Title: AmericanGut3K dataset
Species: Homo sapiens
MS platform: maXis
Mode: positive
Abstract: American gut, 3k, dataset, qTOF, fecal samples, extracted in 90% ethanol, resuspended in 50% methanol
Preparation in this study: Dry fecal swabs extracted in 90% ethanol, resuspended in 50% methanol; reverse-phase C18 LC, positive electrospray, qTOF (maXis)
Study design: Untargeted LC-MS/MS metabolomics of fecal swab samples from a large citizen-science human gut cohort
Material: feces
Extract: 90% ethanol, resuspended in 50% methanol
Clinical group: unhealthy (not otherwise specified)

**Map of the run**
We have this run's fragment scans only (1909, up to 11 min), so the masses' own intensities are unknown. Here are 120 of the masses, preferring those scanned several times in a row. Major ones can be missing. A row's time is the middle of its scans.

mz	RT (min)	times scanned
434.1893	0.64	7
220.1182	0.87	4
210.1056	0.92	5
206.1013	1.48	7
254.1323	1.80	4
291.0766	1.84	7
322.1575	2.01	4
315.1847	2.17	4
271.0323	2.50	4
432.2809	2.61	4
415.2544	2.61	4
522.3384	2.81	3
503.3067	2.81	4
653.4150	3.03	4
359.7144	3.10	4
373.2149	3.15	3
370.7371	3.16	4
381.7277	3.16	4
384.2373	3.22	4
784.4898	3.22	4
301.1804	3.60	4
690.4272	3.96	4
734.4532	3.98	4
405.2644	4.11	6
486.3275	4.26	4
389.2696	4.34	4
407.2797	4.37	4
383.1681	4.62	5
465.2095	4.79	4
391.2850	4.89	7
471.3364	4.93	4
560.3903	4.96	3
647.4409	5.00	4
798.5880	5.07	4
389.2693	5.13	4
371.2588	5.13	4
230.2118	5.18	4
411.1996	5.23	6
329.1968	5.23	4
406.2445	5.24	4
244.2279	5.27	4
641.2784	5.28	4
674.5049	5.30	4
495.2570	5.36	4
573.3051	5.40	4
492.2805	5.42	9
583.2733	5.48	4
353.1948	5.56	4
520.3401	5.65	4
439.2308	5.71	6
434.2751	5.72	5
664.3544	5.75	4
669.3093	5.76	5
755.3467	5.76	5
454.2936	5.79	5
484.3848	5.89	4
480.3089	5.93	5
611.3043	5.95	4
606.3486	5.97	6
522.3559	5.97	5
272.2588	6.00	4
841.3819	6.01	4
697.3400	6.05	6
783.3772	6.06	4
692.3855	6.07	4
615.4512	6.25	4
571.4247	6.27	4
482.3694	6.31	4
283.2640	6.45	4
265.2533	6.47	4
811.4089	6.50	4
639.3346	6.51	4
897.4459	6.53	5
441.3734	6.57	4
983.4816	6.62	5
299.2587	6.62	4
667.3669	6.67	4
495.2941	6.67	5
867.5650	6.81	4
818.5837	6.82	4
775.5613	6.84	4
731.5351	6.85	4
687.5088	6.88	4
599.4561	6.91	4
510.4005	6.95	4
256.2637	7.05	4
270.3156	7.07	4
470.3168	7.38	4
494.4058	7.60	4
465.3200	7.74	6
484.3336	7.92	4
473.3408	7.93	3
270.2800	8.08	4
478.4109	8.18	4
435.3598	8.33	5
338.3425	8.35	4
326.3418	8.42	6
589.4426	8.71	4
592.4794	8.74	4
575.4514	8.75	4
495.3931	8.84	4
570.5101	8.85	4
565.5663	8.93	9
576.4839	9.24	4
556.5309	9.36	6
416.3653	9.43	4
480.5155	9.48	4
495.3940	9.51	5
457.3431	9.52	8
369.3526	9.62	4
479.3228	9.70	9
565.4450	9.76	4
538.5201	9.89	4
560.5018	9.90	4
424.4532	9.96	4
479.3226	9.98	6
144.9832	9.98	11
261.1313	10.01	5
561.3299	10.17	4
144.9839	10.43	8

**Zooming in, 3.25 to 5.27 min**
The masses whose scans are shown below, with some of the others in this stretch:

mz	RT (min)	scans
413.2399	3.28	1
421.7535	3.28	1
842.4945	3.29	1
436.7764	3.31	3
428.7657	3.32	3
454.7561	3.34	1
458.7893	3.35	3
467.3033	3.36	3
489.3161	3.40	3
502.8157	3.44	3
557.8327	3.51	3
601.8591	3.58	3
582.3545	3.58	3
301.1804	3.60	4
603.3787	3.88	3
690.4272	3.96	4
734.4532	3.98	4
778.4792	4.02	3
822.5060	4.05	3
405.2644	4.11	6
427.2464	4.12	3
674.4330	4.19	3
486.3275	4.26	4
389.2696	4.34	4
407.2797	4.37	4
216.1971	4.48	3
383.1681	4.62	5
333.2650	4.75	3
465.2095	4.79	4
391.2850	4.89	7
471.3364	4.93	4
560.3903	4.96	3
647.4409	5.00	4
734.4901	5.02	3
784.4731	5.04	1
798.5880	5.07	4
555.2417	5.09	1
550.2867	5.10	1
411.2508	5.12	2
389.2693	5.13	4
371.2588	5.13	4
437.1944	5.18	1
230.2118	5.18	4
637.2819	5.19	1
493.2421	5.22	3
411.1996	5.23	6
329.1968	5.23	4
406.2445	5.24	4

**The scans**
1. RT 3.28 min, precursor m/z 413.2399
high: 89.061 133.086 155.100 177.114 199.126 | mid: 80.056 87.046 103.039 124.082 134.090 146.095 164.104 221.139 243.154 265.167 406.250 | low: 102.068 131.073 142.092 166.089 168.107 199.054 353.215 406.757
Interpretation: Likely magnesium adduct ion: MgC15H39N3O6S+.

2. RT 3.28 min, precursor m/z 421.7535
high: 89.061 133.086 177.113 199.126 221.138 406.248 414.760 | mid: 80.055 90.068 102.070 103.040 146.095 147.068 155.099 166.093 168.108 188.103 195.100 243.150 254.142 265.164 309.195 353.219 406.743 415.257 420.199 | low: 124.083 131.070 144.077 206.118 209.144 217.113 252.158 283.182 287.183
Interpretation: Small ions: 103.040 C4H7O3+. No confident formula. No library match.

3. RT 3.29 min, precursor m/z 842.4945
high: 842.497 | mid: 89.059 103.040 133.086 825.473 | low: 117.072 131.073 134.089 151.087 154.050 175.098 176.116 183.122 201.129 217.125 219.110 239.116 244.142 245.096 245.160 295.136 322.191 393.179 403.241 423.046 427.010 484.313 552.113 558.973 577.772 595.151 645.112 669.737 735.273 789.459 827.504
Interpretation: Tentative composition C36H76NO20+. This ion alone may not settle the call.

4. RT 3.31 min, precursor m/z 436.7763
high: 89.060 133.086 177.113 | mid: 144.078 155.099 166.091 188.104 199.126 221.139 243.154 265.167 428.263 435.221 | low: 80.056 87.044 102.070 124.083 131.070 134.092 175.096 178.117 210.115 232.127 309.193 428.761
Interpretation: Small ions: 89.060 C4H9O2+, 87.044 C4H7O2+. Commonly read as 89.060 (polyethylene glycol unit), though other structures fit. No confident formula. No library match.

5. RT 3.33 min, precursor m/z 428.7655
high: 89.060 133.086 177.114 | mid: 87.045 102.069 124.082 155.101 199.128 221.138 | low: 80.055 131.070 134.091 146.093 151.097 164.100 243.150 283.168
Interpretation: Small ions: 89.060 C4H9O2+. Commonly read as 89.060 (polyethylene glycol unit), though other structures fit. No confident formula. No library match.

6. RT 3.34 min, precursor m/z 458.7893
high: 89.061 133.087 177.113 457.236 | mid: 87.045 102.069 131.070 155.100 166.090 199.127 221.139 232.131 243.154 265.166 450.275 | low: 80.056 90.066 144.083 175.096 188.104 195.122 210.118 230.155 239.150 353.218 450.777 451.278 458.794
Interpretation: Small ions: 87.045 C4H7O2+. No confident formula. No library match.

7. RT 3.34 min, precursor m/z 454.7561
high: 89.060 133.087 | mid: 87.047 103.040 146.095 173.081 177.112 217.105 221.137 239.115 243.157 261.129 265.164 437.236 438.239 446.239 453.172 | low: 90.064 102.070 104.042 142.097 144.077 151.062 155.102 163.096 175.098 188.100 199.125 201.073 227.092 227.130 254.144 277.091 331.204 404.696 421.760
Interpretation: Small ions: 89.060 C4H9O2+. Commonly read as 89.060 (polyethylene glycol unit), though other structures fit. No confident formula. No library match.

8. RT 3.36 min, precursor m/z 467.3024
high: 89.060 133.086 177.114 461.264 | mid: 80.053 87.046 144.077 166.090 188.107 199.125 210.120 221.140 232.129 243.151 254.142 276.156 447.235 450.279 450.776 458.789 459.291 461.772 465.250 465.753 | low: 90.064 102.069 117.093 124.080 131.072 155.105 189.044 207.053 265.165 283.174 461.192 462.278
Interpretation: Tentative composition C26H43O7+. A better scan would help confirm this. Much of the strong signal is not assigned to this ion.

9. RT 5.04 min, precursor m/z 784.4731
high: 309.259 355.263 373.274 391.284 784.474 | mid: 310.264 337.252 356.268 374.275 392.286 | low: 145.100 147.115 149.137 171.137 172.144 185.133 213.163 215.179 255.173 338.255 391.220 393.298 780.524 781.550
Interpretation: Tentative composition C36H72NaO16+. What was isolated is the M+1 isotope of that ion.

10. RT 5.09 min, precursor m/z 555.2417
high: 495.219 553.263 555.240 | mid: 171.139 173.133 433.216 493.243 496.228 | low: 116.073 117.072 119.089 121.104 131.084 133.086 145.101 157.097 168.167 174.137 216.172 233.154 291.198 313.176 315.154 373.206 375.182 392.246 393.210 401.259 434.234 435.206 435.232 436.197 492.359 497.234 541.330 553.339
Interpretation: Tentative composition C25H40NaO12+. This ion alone may not settle the call.

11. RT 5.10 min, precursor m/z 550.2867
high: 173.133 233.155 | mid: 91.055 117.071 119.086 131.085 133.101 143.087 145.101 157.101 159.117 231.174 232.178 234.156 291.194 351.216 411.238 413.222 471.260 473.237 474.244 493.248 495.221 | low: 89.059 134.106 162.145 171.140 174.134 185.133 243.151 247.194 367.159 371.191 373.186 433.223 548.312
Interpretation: Tentative composition C25H44NO12+. A better scan would help confirm this.
Peaks:
474.244 C23H38O10+•
473.237 C23H37O10+ loss of C2H7NO2
471.260 C24H39O9+ loss of CH5NO3
433.223 C24H33O7+
411.238 C22H35O7+
373.186 C18H29O8+
371.191 C15H31O10+
367.159 C15H27O10+
351.216 C20H31O5+
291.194 C18H27O3+
233.155 C15H21O2+
231.174 C16H23O+
185.133 C14H17+
159.117 C12H15+
157.101 C12H13+
145.101 C11H13+
131.085 C10H11+
119.086 C9H11+
91.055 C7H7+
89.059 C4H9O2+

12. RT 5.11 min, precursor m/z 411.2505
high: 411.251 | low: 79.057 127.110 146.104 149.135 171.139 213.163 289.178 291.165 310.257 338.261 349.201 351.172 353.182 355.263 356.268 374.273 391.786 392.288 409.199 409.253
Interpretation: Tentative composition C24H36NaO4+. A better scan would help confirm this.

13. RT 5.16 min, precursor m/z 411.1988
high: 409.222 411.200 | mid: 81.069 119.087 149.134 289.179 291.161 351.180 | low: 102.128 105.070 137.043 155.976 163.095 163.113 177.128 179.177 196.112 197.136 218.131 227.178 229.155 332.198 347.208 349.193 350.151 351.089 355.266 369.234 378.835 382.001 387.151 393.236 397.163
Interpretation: Tentative composition C19H32NaO8+. A better scan would help confirm this.

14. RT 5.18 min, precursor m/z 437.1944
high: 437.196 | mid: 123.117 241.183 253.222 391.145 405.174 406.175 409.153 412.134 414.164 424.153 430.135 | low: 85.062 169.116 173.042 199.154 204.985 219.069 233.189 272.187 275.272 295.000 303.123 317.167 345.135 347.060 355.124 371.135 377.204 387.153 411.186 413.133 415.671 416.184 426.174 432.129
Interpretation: Tentative composition C24H30NaO6+. A better scan would help confirm this.

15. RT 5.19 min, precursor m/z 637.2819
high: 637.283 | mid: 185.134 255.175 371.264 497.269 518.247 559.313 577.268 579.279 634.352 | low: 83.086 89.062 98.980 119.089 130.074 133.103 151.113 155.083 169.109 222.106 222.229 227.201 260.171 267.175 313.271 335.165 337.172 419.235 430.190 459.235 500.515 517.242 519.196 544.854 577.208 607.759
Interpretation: Tentative composition C30H46NaO13+. A better scan would help confirm this.

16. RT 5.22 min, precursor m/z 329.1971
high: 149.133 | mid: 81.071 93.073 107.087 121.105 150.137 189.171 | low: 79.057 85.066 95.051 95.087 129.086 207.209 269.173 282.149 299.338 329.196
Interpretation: Ion C17H29O6+, likely [M+H]+ of C17H28O6; structure open. A better scan would help confirm this.
Peaks:
329.196 C17H29O6+ (precursor)
269.173 C15H25O4+ loss of C2H4O2
207.209 C15H27+
149.133 C11H17+
85.066 C5H9O+

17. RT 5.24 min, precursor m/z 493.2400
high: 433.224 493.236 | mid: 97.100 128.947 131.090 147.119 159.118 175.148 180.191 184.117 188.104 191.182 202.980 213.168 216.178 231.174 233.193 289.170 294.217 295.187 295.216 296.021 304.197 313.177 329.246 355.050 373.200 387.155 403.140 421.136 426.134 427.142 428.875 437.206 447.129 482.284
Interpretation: Neutral losses: C6H12O6 to 313.177. Small ions: 97.100 C7H13+. No confident formula. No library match.

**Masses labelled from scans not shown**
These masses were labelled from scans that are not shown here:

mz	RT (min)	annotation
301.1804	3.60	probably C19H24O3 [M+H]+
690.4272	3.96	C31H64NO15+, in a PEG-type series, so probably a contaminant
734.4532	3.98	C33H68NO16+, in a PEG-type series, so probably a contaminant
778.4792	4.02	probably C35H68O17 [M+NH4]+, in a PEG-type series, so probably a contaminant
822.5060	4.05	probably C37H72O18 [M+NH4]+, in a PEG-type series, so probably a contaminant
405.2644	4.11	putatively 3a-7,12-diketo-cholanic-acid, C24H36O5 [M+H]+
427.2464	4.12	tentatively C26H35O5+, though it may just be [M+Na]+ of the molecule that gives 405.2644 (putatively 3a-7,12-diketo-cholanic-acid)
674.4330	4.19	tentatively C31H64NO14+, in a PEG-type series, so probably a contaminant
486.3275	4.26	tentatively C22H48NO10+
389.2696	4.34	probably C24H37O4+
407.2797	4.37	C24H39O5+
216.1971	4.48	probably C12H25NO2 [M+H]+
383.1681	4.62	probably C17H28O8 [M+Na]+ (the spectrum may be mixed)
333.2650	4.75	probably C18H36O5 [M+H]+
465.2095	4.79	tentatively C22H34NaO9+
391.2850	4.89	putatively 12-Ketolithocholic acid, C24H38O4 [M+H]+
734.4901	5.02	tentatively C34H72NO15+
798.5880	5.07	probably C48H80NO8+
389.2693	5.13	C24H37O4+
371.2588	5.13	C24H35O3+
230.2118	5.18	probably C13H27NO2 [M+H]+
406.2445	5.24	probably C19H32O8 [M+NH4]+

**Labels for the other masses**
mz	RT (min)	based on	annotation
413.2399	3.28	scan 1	probably a magnesium adduct ion
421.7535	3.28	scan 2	unknown
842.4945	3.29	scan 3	tentatively C36H76NO20+
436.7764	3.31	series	probably a PEG-type polymer or detergent, in a series 44.026 Da apart in neutral mass
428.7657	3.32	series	probably a PEG-type polymer or detergent, in a series 44.026 Da apart in neutral mass
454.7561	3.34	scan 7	unknown
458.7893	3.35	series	probably a PEG-type polymer or detergent, in a series 44.026 Da apart in neutral mass
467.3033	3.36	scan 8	tentatively C26H43O7+ (the spectrum may be mixed), in a PEG-type series, so probably a contaminant
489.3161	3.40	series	probably a PEG-type polymer or detergent, in a series 44.026 Da apart in neutral mass
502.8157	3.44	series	probably a PEG-type polymer or detergent, in a series 44.026 Da apart in neutral mass
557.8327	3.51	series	probably a PEG-type polymer or detergent, in a series 44.026 Da apart in neutral mass
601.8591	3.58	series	probably a PEG-type polymer or detergent, in a series 44.026 Da apart in neutral mass
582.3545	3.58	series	probably a PEG-type polymer or detergent, in a series 44.026 Da apart in neutral mass
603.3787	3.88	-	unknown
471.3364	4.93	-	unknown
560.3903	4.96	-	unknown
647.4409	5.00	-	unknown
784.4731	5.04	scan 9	perhaps an isotope peak of C36H72NaO16+
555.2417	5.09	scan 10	tentatively C25H40NaO12+
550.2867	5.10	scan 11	tentatively C25H44NO12+
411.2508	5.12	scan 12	tentatively C24H36NaO4+
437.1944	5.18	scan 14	tentatively C24H30NaO6+
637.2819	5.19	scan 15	tentatively C30H46NaO13+
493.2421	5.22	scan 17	unknown
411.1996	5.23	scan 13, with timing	probably [M+Na]+ of the molecule that gives 406.2445 (C19H32O8)
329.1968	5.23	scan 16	probably C17H28O6 [M+H]+

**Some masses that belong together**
- At 5.24 min, 2 masses probably come from one molecule, C19H32O8: 406.2445 [M+NH4]+ and 411.1996 [M+Na]+.